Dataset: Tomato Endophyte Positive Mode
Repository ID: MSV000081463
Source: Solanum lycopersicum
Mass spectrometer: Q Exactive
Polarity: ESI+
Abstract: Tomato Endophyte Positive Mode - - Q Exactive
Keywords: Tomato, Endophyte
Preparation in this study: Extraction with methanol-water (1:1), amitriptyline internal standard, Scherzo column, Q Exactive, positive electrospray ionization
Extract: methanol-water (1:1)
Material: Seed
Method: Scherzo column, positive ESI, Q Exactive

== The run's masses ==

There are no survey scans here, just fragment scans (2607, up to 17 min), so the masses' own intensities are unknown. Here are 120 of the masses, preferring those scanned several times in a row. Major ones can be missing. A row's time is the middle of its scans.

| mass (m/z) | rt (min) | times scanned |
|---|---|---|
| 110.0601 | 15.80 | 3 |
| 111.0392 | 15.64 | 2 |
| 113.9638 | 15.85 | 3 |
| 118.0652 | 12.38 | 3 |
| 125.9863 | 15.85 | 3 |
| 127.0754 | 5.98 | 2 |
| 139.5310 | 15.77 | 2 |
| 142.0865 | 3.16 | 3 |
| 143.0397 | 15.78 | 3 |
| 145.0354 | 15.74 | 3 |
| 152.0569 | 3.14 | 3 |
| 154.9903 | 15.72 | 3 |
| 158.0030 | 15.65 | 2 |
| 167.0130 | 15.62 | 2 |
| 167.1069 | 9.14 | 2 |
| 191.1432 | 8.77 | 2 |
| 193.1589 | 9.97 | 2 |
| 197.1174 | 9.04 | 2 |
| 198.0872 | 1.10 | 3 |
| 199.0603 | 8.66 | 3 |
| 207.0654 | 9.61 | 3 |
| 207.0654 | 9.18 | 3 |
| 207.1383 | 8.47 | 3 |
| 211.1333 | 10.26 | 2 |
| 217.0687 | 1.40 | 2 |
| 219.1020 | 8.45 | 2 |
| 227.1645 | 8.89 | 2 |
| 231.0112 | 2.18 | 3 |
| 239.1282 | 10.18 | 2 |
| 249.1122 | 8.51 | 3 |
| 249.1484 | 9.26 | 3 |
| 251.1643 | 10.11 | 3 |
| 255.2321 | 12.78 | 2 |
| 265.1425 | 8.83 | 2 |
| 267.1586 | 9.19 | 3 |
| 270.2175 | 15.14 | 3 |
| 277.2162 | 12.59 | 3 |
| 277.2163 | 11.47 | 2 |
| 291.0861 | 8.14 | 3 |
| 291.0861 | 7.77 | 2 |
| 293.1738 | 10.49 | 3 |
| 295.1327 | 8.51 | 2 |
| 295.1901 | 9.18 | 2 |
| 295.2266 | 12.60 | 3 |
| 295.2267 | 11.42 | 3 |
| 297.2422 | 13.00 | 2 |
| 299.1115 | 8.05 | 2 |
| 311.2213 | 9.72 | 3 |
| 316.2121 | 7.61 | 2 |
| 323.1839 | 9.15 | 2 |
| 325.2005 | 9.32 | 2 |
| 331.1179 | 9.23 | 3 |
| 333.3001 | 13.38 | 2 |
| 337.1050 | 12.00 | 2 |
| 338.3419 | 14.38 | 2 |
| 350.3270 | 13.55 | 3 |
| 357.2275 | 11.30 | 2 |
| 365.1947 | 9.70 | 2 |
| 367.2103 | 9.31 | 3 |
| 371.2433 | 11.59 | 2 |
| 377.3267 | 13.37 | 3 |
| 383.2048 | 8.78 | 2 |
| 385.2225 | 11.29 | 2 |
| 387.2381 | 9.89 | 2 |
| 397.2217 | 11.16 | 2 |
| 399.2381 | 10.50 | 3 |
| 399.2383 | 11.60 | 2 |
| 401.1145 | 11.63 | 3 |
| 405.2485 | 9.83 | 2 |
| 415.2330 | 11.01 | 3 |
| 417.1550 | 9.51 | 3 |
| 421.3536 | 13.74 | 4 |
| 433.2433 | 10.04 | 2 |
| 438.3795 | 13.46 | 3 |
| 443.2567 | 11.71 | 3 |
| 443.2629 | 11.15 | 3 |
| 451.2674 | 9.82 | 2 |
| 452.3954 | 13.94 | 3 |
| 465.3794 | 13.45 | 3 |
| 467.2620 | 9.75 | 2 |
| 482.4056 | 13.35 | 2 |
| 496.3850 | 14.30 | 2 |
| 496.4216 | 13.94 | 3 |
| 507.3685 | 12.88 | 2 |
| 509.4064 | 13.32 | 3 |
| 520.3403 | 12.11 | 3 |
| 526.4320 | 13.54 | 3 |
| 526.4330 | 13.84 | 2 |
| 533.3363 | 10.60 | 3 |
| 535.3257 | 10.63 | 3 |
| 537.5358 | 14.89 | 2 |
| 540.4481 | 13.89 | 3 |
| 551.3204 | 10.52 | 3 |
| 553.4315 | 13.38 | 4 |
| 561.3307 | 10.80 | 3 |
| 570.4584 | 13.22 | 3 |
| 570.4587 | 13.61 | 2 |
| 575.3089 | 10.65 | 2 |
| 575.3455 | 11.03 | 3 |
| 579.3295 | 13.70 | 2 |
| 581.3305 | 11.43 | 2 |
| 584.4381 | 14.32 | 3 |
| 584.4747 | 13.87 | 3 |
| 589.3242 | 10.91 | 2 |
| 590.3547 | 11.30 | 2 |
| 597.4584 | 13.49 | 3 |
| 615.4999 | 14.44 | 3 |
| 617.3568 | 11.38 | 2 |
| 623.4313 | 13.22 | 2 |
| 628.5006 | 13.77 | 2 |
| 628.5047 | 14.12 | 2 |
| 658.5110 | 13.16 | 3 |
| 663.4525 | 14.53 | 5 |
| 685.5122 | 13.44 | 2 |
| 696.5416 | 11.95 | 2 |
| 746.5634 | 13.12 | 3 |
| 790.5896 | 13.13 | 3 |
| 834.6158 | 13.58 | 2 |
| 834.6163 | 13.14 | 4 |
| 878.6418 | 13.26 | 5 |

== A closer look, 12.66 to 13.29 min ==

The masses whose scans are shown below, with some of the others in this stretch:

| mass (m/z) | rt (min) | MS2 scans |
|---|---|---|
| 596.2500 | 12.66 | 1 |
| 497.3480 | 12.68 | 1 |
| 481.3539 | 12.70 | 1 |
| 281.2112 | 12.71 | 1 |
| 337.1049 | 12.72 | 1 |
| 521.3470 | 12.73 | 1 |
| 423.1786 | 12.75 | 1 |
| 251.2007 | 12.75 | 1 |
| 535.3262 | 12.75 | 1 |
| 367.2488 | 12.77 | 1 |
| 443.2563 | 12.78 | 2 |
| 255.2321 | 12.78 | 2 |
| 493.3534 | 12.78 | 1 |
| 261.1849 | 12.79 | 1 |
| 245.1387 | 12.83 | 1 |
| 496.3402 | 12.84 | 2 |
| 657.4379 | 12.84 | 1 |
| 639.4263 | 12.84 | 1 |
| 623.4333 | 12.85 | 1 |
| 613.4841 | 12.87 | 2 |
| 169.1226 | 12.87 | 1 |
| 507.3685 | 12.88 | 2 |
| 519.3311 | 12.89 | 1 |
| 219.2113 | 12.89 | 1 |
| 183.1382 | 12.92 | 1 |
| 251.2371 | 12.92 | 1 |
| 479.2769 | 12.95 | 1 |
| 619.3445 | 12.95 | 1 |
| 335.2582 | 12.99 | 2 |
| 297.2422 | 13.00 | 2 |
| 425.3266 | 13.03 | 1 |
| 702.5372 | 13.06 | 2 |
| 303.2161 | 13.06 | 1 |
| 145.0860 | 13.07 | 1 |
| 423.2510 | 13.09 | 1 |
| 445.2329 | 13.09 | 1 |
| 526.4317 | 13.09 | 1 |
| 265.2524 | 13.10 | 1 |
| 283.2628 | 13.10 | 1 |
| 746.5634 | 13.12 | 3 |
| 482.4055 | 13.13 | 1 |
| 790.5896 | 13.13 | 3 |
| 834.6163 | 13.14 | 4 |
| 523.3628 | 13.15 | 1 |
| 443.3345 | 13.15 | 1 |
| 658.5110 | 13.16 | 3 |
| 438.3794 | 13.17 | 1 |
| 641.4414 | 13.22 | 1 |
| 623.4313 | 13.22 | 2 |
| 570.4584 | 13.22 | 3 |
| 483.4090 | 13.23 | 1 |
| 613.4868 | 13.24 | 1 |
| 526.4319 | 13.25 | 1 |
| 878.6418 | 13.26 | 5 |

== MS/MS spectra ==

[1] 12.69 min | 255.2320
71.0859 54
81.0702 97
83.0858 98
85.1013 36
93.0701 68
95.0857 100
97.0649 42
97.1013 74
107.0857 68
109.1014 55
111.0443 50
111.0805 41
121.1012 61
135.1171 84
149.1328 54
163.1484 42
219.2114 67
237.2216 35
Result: Ion formula C16H31O2+; adduct and structure open. Class: Fatty Acyls.
Annotated peaks:
m/z 237.2216 C16H29O+
m/z 219.2114 C16H27+
m/z 135.1171 C10H15+
m/z 121.1012 C9H13+
m/z 111.0805 C7H11O+
m/z 109.1014 C8H13+
m/z 107.0857 C8H11+
m/z 97.1013 C7H13+
m/z 97.0649 C6H9O+
m/z 95.0857 C7H11+
m/z 93.0701 C7H9+
m/z 85.1013 C6H13+
m/z 83.0858 C6H11+
m/z 81.0702 C6H9+
m/z 71.0859 C5H11+

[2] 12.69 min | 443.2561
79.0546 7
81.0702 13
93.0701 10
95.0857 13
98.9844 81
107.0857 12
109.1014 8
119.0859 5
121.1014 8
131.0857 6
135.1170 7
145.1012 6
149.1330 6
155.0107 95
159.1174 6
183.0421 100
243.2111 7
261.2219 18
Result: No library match. Formula candidates: C23H40O6P+ 0.71. Top candidate: [M+H]+ of C23H39O6P. If C23H40O6P+: peaks explained: 261.2219 C18H29O+, 243.2111 C18H27+, 183.0421 C5H12O5P+, 159.1174 C12H15+, 155.0107 C3H8O5P+, 149.1330 C11H17+, 145.1012 C11H13+, 135.1170 C10H15+, 131.0857 C10H11+, 121.1014 C9H13+, 119.0859 C9H11+, 109.1014 C8H13+, 107.0857 C8H11+, 98.9844 H4O4P+, 95.0857 C7H11+, 93.0701 C7H9+, 81.0702 C6H9+, 79.0546 C6H7+.

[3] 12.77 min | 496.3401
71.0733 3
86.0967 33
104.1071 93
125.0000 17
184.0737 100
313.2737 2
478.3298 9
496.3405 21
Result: Lipid: LPC 16:0 (C24H50NO7P, [M+H]+). The spectrum gives chain length, not branching or attachment site.
Annotated peaks:
m/z 496.3405 precursor
m/z 478.3298 C24H49NO6P+
m/z 184.0737 C5H15NO4P+
m/z 125.0000 C2H6O4P+
m/z 104.1071 C5H14NO+
m/z 86.0967 C5H12N+

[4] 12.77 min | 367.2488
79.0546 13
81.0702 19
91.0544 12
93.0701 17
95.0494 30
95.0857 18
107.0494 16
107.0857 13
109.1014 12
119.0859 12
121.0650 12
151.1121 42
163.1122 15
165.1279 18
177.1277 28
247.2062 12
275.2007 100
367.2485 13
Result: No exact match. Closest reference: FA 18:2;O3 ([M+H-H2O]+ 311.2217), shifted by +56.0262 (+C3H4O). 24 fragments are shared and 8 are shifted. Ion formula C21H35O5+. Treat the relationship as a lead only.
Annotated peaks:
m/z 367.2485 precursor
m/z 275.2007 C18H27O2+
m/z 177.1277 C12H17O+
m/z 165.1279 C11H17O+
m/z 163.1122 C11H15O+
m/z 151.1121 C10H15O+
m/z 119.0859 C9H11+
m/z 109.1014 C8H13+
m/z 107.0857 C8H11+
m/z 95.0857 C7H11+
m/z 95.0494 C6H7O+
m/z 93.0701 C7H9+
m/z 91.0544 C7H7+
m/z 81.0702 C6H9+
m/z 79.0546 C6H7+

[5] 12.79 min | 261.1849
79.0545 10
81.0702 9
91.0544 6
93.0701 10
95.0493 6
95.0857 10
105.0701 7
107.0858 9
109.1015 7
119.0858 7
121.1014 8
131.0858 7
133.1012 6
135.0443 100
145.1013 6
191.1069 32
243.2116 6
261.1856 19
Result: Ion formula C17H25O2+; adduct and structure open.
Annotated peaks:
m/z 261.1856 precursor
m/z 191.1069 C12H15O2+
m/z 145.1013 C11H13+
m/z 135.0443 C8H7O2+
m/z 133.1012 C10H13+
m/z 131.0858 C10H11+
m/z 121.1014 C9H13+
m/z 119.0858 C9H11+
m/z 109.1015 C8H13+
m/z 107.0858 C8H11+
m/z 105.0701 C8H9+
m/z 95.0857 C7H11+
m/z 95.0493 C6H7O+
m/z 93.0701 C7H9+
m/z 91.0544 C7H7+
m/z 81.0702 C6H9+
m/z 79.0545 C6H7+

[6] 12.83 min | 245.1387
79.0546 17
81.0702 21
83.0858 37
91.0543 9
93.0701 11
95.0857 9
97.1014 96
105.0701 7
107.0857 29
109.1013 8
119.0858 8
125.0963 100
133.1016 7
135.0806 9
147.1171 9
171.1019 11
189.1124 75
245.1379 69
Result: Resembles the [M+H]+ spectrum of Diethyl 2-methyl-3-oxosuccinate (CCOC(=O)C(=O)C(C)C(=O)OCC, m/z 203.0914); the precursor differs by +C3H6. 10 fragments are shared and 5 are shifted. That gives C12H20O5 ([M+H]+). The formula is firmer than the structure.
Annotated peaks:
m/z 245.1379 precursor
m/z 189.1124 C9H17O4+
m/z 171.1019 C9H15O3+
m/z 135.0806 C9H11O+
m/z 125.0963 C8H13O+
m/z 109.1013 C8H13+
m/z 107.0857 C8H11+
m/z 97.1014 C7H13+
m/z 93.0701 C7H9+
m/z 83.0858 C6H11+
m/z 81.0702 C6H9+
m/z 79.0546 C6H7+

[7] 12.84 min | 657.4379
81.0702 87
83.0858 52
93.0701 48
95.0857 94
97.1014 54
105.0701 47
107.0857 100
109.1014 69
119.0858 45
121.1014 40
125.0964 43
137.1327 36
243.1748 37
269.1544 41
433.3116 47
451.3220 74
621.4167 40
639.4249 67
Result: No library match. Formula candidates: C39H61O8+ 0.84; C40H57N4O4+ 0.11. Top candidate: [M+H]+ of C39H60O8. If C39H61O8+: fragments: 639.4249 C39H59O7+, 621.4167 C39H57O6+, 451.3220 C30H43O3+, 433.3116 C30H41O2+, 269.1544 C18H21O2+, 243.1748 C17H23O+, 137.1327 C10H17+, 125.0964 C8H13O+, 121.1014 C9H13+, 119.0858 C9H11+, 109.1014 C8H13+, 107.0857 C8H11+, 105.0701 C8H9+, 97.1014 C7H13+, 95.0857 C7H11+, 93.0701 C7H9+, 83.0858 C6H11+, 81.0702 C6H9+. Mass differences fit 2 H2O to 621.4167.

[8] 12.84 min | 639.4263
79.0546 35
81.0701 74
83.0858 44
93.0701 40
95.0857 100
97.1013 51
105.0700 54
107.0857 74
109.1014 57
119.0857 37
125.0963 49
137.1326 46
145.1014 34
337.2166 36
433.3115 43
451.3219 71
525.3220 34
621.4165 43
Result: Precursor ion composition C39H59O7+; no structure assigned.
Annotated peaks:
m/z 621.4165 C39H57O6+
m/z 525.3220 C32H45O6+
m/z 451.3219 C30H43O3+
m/z 433.3115 C30H41O2+
m/z 337.2166 C23H29O2+
m/z 145.1014 C11H13+
m/z 137.1326 C10H17+
m/z 125.0963 C8H13O+
m/z 119.0857 C9H11+
m/z 109.1014 C8H13+
m/z 107.0857 C8H11+
m/z 105.0700 C8H9+
m/z 97.1013 C7H13+
m/z 95.0857 C7H11+
m/z 93.0701 C7H9+
m/z 83.0858 C6H11+
m/z 81.0701 C6H9+
m/z 79.0546 C6H7+

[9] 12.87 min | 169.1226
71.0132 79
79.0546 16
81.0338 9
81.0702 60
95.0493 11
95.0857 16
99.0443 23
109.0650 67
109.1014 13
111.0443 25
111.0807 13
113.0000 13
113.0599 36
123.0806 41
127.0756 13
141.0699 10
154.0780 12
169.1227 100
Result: Ion formula C10H17O2+; adduct and structure open.
Annotated peaks:
m/z 169.1227 precursor
m/z 127.0756 C7H11O2+
m/z 123.0806 C8H11O+
m/z 113.0599 C6H9O2+
m/z 111.0807 C7H11O+
m/z 111.0443 C6H7O2+
m/z 109.1014 C8H13+
m/z 109.0650 C7H9O+
m/z 99.0443 C5H7O2+
m/z 95.0857 C7H11+
m/z 95.0493 C6H7O+
m/z 81.0702 C6H9+
m/z 81.0338 C5H5O+
m/z 79.0546 C6H7+
m/z 71.0132 C3H3O2+

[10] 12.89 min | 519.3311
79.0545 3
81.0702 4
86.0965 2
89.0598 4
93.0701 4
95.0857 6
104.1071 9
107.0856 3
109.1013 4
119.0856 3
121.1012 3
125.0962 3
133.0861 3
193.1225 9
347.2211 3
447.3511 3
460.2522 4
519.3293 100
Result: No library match. No formula scored well. Fragments with one fitting formula: 133.0861 C6H13O3+, 125.0962 C8H13O+, 121.1012 C9H13+, 119.0856 C9H11+, 109.1013 C8H13+, 107.0856 C8H11+, 104.1071 C5H14NO+, 95.0857 C7H11+, 93.0701 C7H9+, 89.0598 C4H9O2+, 86.0965 C5H12N+, 81.0702 C6H9+, 79.0545 C6H7+. Possible markers: 133.0861 (polyethylene glycol unit), 104.1071 (choline), 89.0598 (polyethylene glycol unit).

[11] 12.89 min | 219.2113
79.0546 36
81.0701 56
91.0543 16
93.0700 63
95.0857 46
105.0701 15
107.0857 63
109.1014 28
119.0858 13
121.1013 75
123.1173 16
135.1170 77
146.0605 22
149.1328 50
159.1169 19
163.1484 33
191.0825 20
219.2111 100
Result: Ion formula C16H27+; adduct and structure open.
Annotated peaks:
m/z 219.2111 precursor
m/z 163.1484 C12H19+
m/z 149.1328 C11H17+
m/z 135.1170 C10H15+
m/z 123.1173 C9H15+
m/z 121.1013 C9H13+
m/z 119.0858 C9H11+
m/z 109.1014 C8H13+
m/z 107.0857 C8H11+
m/z 105.0701 C8H9+
m/z 95.0857 C7H11+
m/z 93.0700 C7H9+
m/z 91.0543 C7H7+
m/z 81.0701 C6H9+
m/z 79.0546 C6H7+

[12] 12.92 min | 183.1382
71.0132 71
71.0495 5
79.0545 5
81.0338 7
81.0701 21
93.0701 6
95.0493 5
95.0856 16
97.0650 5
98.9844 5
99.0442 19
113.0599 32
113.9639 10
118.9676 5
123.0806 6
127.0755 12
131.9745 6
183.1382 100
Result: Ion formula C11H19O2+; adduct and structure open.
Annotated peaks:
m/z 183.1382 precursor
m/z 127.0755 C7H11O2+
m/z 123.0806 C8H11O+
m/z 113.0599 C6H9O2+
m/z 99.0442 C5H7O2+
m/z 97.0650 C6H9O+
m/z 95.0856 C7H11+
m/z 95.0493 C6H7O+
m/z 93.0701 C7H9+
m/z 81.0701 C6H9+
m/z 81.0338 C5H5O+
m/z 79.0545 C6H7+
m/z 71.0495 C4H7O+
m/z 71.0132 C3H3O2+

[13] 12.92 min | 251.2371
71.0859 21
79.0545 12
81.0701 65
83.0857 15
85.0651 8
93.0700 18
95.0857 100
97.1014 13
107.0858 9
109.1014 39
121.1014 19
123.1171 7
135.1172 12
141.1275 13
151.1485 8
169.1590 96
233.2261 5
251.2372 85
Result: Ion formula C17H31O+; adduct and structure open. Class: Organooxygen compounds.
Annotated peaks:
m/z 251.2372 precursor
m/z 233.2261 C17H29+
m/z 169.1590 C11H21O+
m/z 151.1485 C11H19+
m/z 141.1275 C9H17O+
m/z 135.1172 C10H15+
m/z 123.1171 C9H15+
m/z 121.1014 C9H13+
m/z 109.1014 C8H13+
m/z 107.0858 C8H11+
m/z 97.1014 C7H13+
m/z 95.0857 C7H11+
m/z 93.0700 C7H9+
m/z 85.0651 C5H9O+
m/z 83.0857 C6H11+
m/z 81.0701 C6H9+
m/z 79.0545 C6H7+
m/z 71.0859 C5H11+

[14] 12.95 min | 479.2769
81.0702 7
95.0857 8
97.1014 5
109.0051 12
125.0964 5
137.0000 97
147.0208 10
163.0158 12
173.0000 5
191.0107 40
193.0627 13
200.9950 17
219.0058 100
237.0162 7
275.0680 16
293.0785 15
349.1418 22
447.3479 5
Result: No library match. Formula candidates: C23H44O8P+ 0.72; C28H40NaO5+ 0.11. Top candidate: [M+H]+ of C23H43O8P. If C23H44O8P+: fragment formulas: 349.1418 C15H26O7P+, 293.0785 C11H18O7P+, 237.0162 C7H10O7P+, 219.0058 C7H8O6P+, 200.9950 C7H6O5P+, 193.0627 C7H14O4P+, 191.0107 C6H8O5P+, 173.0000 C6H6O4P+, 163.0158 C5H8O4P+, 147.0208 C5H8O3P+, 137.0000 C3H6O4P+, 125.0964 C8H13O+, 109.0051 C2H6O3P+, 97.1014 C7H13+, 95.0857 C7H11+, 81.0702 C6H9+.

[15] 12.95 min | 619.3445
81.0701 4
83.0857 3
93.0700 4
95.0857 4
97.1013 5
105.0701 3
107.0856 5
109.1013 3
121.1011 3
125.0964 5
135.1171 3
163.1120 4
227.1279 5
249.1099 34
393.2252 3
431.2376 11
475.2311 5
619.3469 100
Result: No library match. No formula scored well. Fragments with one fitting formula: 163.1120 C11H15O+, 135.1171 C10H15+, 125.0964 C8H13O+, 121.1011 C9H13+, 109.1013 C8H13+, 107.0856 C8H11+, 105.0701 C8H9+, 97.1013 C7H13+, 95.0857 C7H11+, 93.0700 C7H9+, 83.0857 C6H11+, 81.0701 C6H9+.

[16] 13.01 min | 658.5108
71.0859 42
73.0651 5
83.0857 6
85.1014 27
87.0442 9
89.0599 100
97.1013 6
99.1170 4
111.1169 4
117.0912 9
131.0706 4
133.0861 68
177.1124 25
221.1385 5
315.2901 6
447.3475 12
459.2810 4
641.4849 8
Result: [M+NH4]+ of C33H68O11; a weak lead is C13-Alcohol-10-ethoxylate, CCCCCCCCCCCCCOCCOCCOCCOCCOCCOCCOCCOCCOCCOCCO or something close to it. Class: Organooxygen compounds.
Annotated peaks:
m/z 641.4849 C33H69O11+
m/z 459.2810 C20H43O11+
m/z 315.2901 C19H39O3+
m/z 221.1385 C10H21O5+
m/z 177.1124 C8H17O4+
m/z 133.0861 C6H13O3+
m/z 117.0912 C6H13O2+
m/z 111.1169 C8H15+
m/z 99.1170 C7H15+
m/z 97.1013 C7H13+
m/z 89.0599 C4H9O2+
m/z 87.0442 C4H7O2+
m/z 85.1014 C6H13+
m/z 83.0857 C6H11+
m/z 73.0651 C4H9O+
m/z 71.0859 C5H11+
Possible structures for C33H68O11 [M+NH4]+ (probability):
C13-Alcohol-10-ethoxylate, CCCCCCCCCCCCCOCCOCCOCCOCCOCCOCCOCCOCCOCCOCCO 0.38
CC(C)CCCCCCCCCCOCCOCCOCCOCCOCCOCCOCCOCCOCCOCCO 0.04
not listed 0.58

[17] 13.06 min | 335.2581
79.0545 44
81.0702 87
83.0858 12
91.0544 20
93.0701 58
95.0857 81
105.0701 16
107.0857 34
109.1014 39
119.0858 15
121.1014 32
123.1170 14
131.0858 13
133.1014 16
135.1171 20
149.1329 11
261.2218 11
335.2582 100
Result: A weak lead: MG 18:3, C21H36O4, [M+H-H2O]+.
Annotated peaks:
m/z 335.2582 precursor
m/z 261.2218 C18H29O+
m/z 149.1329 C11H17+
m/z 135.1171 C10H15+
m/z 133.1014 C10H13+
m/z 131.0858 C10H11+
m/z 123.1170 C9H15+
m/z 121.1014 C9H13+
m/z 119.0858 C9H11+
m/z 109.1014 C8H13+
m/z 107.0857 C8H11+
m/z 105.0701 C8H9+
m/z 95.0857 C7H11+
m/z 93.0701 C7H9+
m/z 91.0544 C7H7+
m/z 83.0858 C6H11+
m/z 81.0702 C6H9+
m/z 79.0545 C6H7+

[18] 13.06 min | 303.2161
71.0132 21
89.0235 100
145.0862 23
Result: Tentatively dibutyl 2-butoxybutanedioate, CCCCOC(=O)CC(OCCCC)C(=O)OCCCC (C16H30O5, [M+H]+).
Annotated peaks:
m/z 145.0862 C7H13O3+
m/z 89.0235 C3H5O3+
m/z 71.0132 C3H3O2+
Possible structures for C16H30O5 [M+H]+ (probability):
dibutyl 2-butoxybutanedioate, CCCCOC(=O)CC(OCCCC)C(=O)OCCCC 0.60
bis(2-methylpropyl) 2-(2-methylpropoxy)butanedioate, CC(C)COC(=O)CC(OCC(C)C)C(=O)OCC(C)C 0.09
not listed 0.31

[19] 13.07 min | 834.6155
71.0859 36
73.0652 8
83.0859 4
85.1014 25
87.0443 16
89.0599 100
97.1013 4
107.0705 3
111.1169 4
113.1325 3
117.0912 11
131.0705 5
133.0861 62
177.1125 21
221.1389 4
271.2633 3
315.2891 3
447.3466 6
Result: [M+NH4]+ of C41H84O15; a weak lead is CCCCCCCCCCCCCOCCOCCOCCOCCOCCOCCOCCOCCOCCOCCOCCOCCOCCOCCO or something close to it. Class: Organooxygen compounds.
Annotated peaks:
m/z 447.3466 C28H47O4+
m/z 221.1389 C10H21O5+
m/z 177.1125 C8H17O4+
m/z 133.0861 C6H13O3+
m/z 131.0705 C6H11O3+
m/z 117.0912 C6H13O2+
m/z 89.0599 C4H9O2+
m/z 87.0443 C4H7O2+
m/z 85.1014 C6H13+
m/z 73.0652 C4H9O+
m/z 71.0859 C5H11+
Possible structures for C41H84O15 [M+NH4]+ (probability):
CCCCCCCCCCCCCOCCOCCOCCOCCOCCOCCOCCOCCOCCOCCOCCOCCOCCOCCO 0.37
CC(C)CCCCCCCCCCOCCOCCOCCOCCOCCOCCOCCOCCOCCOCCOCCOCCOCCOCCO 0.05
not listed 0.58

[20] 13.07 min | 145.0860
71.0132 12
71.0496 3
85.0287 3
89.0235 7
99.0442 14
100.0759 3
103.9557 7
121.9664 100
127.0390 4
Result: Tentative composition C7H13O3+. Some main peaks are unassigned, so the spectrum may be mixed.

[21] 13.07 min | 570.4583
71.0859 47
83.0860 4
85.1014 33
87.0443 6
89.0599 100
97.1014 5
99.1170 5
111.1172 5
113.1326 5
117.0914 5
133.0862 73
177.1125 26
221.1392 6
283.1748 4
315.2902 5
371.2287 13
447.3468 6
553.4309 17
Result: [M+NH4]+ of C29H60O9; a weak lead is CCCCCCCCCCCCCOCCOCCOCCOCCOCCOCCOCCOCCO or something close to it. Class: Organooxygen compounds.
Annotated peaks:
m/z 553.4309 C29H61O9+
m/z 371.2287 C16H35O9+
m/z 221.1392 C10H21O5+
m/z 177.1125 C8H17O4+
m/z 133.0862 C6H13O3+
m/z 117.0914 C6H13O2+
m/z 113.1326 C8H17+
m/z 111.1172 C8H15+
m/z 99.1170 C7H15+
m/z 97.1014 C7H13+
m/z 89.0599 C4H9O2+
m/z 87.0443 C4H7O2+
m/z 85.1014 C6H13+
m/z 83.0860 C6H11+
m/z 71.0859 C5H11+
Possible structures for C29H60O9 [M+NH4]+ (probability):
CCCCCCCCCCCCCOCCOCCOCCOCCOCCOCCOCCOCCO 0.41
CC(C)CCCCCCCCCCOCCOCCOCCOCCOCCOCCOCCOCCO 0.10
not listed 0.49

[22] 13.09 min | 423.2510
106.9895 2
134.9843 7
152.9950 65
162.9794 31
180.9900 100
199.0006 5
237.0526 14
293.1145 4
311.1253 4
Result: Tentatively dibutyl 2-dibutoxyphosphorylbutanedioate, CCCCOC(=O)CC(C(=O)OCCCC)P(=O)(OCCCC)OCCCC (C20H39O7P, [M+H]+). Class: Organic phosphonic acids and derivatives.
Annotated peaks:
m/z 311.1253 C12H24O7P+
m/z 237.0526 C8H14O6P+
m/z 199.0006 C4H8O7P+
m/z 180.9900 C4H6O6P+
m/z 162.9794 C4H4O5P+
m/z 152.9950 C3H6O5P+
m/z 134.9843 C3H4O4P+
Possible structures for C20H39O7P [M+H]+ (probability):
dibutyl 2-dibutoxyphosphorylbutanedioate, CCCCOC(=O)CC(C(=O)OCCCC)P(=O)(OCCCC)OCCCC 0.63
not listed 0.37

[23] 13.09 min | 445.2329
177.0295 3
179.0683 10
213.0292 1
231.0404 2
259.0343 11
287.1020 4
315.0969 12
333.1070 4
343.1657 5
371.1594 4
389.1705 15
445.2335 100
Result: Comes out with scan 22, and together they fit one molecule, C20H39O7P, as [M+H]+ there and [M+Na]+ here. Tentatively dibutyl 2-dibutoxyphosphorylbutanedioate, CCCCOC(=O)CC(C(=O)OCCCC)P(=O)(OCCCC)OCCCC (C20H39O7P, [M+Na]+). Class: Organic phosphonic acids and derivatives.
Annotated peaks:
m/z 445.2335 precursor
m/z 389.1705 C16H31NaO7P+
m/z 371.1594 C16H29NaO6P+
m/z 343.1657 C15H29NaO5P+
m/z 333.1070 C12H23NaO7P+
m/z 315.0969 C12H21NaO6P+
m/z 287.1020 C11H21NaO5P+
m/z 259.0343 C8H13NaO6P+
m/z 231.0404 C7H13NaO5P+
m/z 179.0683 C8H12NaO3+
m/z 177.0295 C4H11NaO4P+
Possible structures for C20H39O7P [M+Na]+ (probability):
dibutyl 2-dibutoxyphosphorylbutanedioate, CCCCOC(=O)CC(C(=O)OCCCC)P(=O)(OCCCC)OCCCC 0.54
CC(C)COC(=O)CC(C(=O)OCC(C)C)P(=O)(OCC(C)C)OCC(C)C (in silico) 0.06
not listed 0.40

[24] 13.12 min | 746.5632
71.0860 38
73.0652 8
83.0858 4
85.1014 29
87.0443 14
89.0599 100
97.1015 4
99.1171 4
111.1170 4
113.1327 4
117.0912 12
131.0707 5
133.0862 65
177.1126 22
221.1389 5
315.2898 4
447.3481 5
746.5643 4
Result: [M+NH4]+ of C37H76O13; a weak lead is CCCCCCCCCCCCCOCCOCCOCCOCCOCCOCCOCCOCCOCCOCCOCCOCCO or something close to it.
Annotated peaks:
m/z 746.5643 precursor
m/z 221.1389 C10H21O5+
m/z 177.1126 C8H17O4+
m/z 133.0862 C6H13O3+
m/z 131.0707 C6H11O3+
m/z 117.0912 C6H13O2+
m/z 113.1327 C8H17+
m/z 111.1170 C8H15+
m/z 99.1171 C7H15+
m/z 97.1015 C7H13+
m/z 89.0599 C4H9O2+
m/z 87.0443 C4H7O2+
m/z 85.1014 C6H13+
m/z 83.0858 C6H11+
m/z 73.0652 C4H9O+
m/z 71.0860 C5H11+
Possible structures for C37H76O13 [M+NH4]+ (probability):
CCCCCCCCCCCCCOCCOCCOCCOCCOCCOCCOCCOCCOCCOCCOCCOCCO 0.37
CC(C)CCCCCCCCCCOCCOCCOCCOCCOCCOCCOCCOCCOCCOCCOCCOCCO 0.04
not listed 0.59

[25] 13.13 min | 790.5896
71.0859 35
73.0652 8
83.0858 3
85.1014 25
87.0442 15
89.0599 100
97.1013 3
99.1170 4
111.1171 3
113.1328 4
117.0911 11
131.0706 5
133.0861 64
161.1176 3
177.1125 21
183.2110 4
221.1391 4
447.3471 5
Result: C39H84NO14+; most likely C39H80O14 as [M+NH4]+. No structure assigned. Class: Organooxygen compounds.
Annotated peaks:
m/z 221.1391 C10H21O5+
m/z 177.1125 C8H17O4+
m/z 133.0861 C6H13O3+
m/z 131.0706 C6H11O3+
m/z 117.0911 C6H13O2+
m/z 89.0599 C4H9O2+
m/z 87.0442 C4H7O2+
m/z 85.1014 C6H13+
m/z 73.0652 C4H9O+
m/z 71.0859 C5H11+
Possible structures for C39H80O14 [M+NH4]+ (probability):
CCCCCCCCCCCCCOCCOCCOCCOCCOCCOCCOCCOCCOCCOCCOCCOCCOCCO 0.26
CC(C)CCCCCCCCCCOCCOCCOCCOCCOCCOCCOCCOCCOCCOCCOCCOCCOCCO 0.05
not listed 0.69

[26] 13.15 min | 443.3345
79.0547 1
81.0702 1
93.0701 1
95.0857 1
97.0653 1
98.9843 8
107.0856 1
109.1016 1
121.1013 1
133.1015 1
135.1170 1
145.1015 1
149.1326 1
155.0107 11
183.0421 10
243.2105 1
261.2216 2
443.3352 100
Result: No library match. Formula candidates: C23H48NaO6+ 0.14. Fragments with one fitting formula: 149.1326 C11H17+, 145.1015 C11H13+, 135.1170 C10H15+, 133.1015 C10H13+, 121.1013 C9H13+, 109.1016 C8H13+, 107.0856 C8H11+, 97.0653 C6H9O+, 95.0857 C7H11+, 93.0701 C7H9+, 81.0702 C6H9+, 79.0547 C6H7+.

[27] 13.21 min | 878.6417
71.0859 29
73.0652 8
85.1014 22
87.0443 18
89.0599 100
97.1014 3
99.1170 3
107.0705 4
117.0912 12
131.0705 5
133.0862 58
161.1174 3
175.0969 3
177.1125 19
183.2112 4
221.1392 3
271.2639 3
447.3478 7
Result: [M+NH4]+ of C43H88O16; a weak lead is CCCCCCCCCCCCCOCCOCCOCCOCCOCCOCCOCCOCCOCCOCCOCCOCCOCCOCCOCCO or something close to it.
Annotated peaks:
m/z 447.3478 C28H47O4+
m/z 177.1125 C8H17O4+
m/z 133.0862 C6H13O3+
m/z 131.0705 C6H11O3+
m/z 117.0912 C6H13O2+
m/z 89.0599 C4H9O2+
m/z 87.0443 C4H7O2+
m/z 85.1014 C6H13+
m/z 73.0652 C4H9O+
m/z 71.0859 C5H11+
Possible structures for C43H88O16 [M+NH4]+ (probability):
CCCCCCCCCCCCCOCCOCCOCCOCCOCCOCCOCCOCCOCCOCCOCCOCCOCCOCCOCCO 0.28
CC(C)CCCCCCCCCCOCCOCCOCCOCCOCCOCCOCCOCCOCCOCCOCCOCCOCCOCCOCCO 0.07
not listed 0.65

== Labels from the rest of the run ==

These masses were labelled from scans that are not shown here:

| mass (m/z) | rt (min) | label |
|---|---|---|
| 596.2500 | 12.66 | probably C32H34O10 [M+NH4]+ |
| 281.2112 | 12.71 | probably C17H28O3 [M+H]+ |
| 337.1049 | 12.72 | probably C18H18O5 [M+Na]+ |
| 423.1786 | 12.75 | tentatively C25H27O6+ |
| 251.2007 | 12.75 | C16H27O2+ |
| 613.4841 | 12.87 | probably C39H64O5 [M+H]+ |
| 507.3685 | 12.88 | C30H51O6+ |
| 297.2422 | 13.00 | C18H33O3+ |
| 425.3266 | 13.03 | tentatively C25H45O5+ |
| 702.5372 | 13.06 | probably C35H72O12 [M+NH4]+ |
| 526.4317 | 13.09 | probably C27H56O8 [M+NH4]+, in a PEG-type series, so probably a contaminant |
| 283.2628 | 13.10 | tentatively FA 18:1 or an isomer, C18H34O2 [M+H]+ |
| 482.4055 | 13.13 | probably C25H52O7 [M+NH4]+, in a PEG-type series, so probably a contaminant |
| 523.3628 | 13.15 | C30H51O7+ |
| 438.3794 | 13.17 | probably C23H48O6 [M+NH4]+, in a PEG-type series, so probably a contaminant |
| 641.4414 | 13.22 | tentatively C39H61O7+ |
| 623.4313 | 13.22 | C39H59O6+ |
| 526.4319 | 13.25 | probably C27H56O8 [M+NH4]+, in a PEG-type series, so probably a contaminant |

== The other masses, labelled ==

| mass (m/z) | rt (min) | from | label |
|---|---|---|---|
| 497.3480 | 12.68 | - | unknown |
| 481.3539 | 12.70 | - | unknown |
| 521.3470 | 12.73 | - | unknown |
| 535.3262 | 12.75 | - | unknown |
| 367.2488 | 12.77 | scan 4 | C21H35O5+ |
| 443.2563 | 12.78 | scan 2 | unknown |
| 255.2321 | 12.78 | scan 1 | C16H31O2+ |
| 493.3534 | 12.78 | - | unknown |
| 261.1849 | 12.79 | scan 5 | C17H25O2+ |
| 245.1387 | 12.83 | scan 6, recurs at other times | probably C12H20O5 [M+H]+ (perhaps background, or a peak's tail) |
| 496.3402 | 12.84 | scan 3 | LPC 16:0, C24H50NO7P [M+H]+ |
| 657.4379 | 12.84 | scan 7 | unknown |
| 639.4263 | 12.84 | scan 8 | C39H59O7+ |
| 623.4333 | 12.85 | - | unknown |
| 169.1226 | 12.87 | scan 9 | C10H17O2+ |
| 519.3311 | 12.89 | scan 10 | unknown |
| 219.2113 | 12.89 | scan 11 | C16H27+ |
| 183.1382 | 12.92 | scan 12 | C11H19O2+ |
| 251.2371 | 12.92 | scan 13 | C17H31O+ |
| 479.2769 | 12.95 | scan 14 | unknown |
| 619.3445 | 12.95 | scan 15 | unknown |
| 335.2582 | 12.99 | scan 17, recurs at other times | tentatively MG 18:3, C21H36O4 [M+H-H2O]+ (perhaps background, or a peak's tail) |
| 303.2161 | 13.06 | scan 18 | tentatively dibutyl 2-butoxybutanedioate, C16H30O5 [M+H]+, usually a lab contaminant |
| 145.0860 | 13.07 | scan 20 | tentatively C7H13O3+ (the spectrum may be mixed) |
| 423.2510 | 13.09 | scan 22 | tentatively dibutyl 2-dibutoxyphosphorylbutanedioate, C20H39O7P [M+H]+, usually a lab contaminant |
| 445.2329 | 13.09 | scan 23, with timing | probably [M+Na]+ of the molecule that gives 423.2510 (tentatively dibutyl 2-dibutoxyphosphorylbutanedioate), usually a lab contaminant |
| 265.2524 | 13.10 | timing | probably [M+H-H2O]+ of the molecule that gives 283.2628 (tentatively FA 18:1 or an isomer) |
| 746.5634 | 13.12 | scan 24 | tentatively CCCCCCCCCCCCCOCCOCCOCCOCCOCCOCCOCCOCCOCCOCCOCCOCCO or an isomer, C37H76O13 [M+NH4]+, usually a lab contaminant |
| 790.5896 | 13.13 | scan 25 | probably C39H80O14 [M+NH4]+ |
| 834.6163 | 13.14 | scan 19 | tentatively CCCCCCCCCCCCCOCCOCCOCCOCCOCCOCCOCCOCCOCCOCCOCCOCCOCCOCCO or an isomer, C41H84O15 [M+NH4]+, usually a lab contaminant |
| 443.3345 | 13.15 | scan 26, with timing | probably [M+Na]+ of the molecule that gives 438.3794 (C23H48O6), in a PEG-type series, so probably a contaminant |
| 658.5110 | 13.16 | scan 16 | tentatively C13-Alcohol-10-ethoxylate or an isomer, C33H68O11 [M+NH4]+, usually a lab contaminant |
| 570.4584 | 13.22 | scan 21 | tentatively CCCCCCCCCCCCCOCCOCCOCCOCCOCCOCCOCCOCCO or an isomer, C29H60O9 [M+NH4]+, usually a lab contaminant |
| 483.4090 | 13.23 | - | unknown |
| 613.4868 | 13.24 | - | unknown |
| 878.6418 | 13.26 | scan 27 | tentatively CCCCCCCCCCCCCOCCOCCOCCOCCOCCOCCOCCOCCOCCOCCOCCOCCOCCOCCOCCO or an isomer, C43H88O16 [M+NH4]+, usually a lab contaminant |

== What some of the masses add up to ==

- At 13.09 min, 2 masses probably come from one molecule, tentatively dibutyl 2-dibutoxyphosphorylbutanedioate (C20H39O7P), usually a lab contaminant: 423.2510 [M+H]+ and 445.2329 [M+Na]+.
- At 13.10 min, 2 masses probably come from one molecule, tentatively FA 18:1 or an isomer (C18H34O2): 283.2628 [M+H]+ and 265.2524 [M+H-H2O]+.
- At 13.17 min, 2 masses probably come from one molecule, C23H48O6, in a PEG-type series, so probably a contaminant: 438.3794 [M+NH4]+ and 443.3345 [M+Na]+.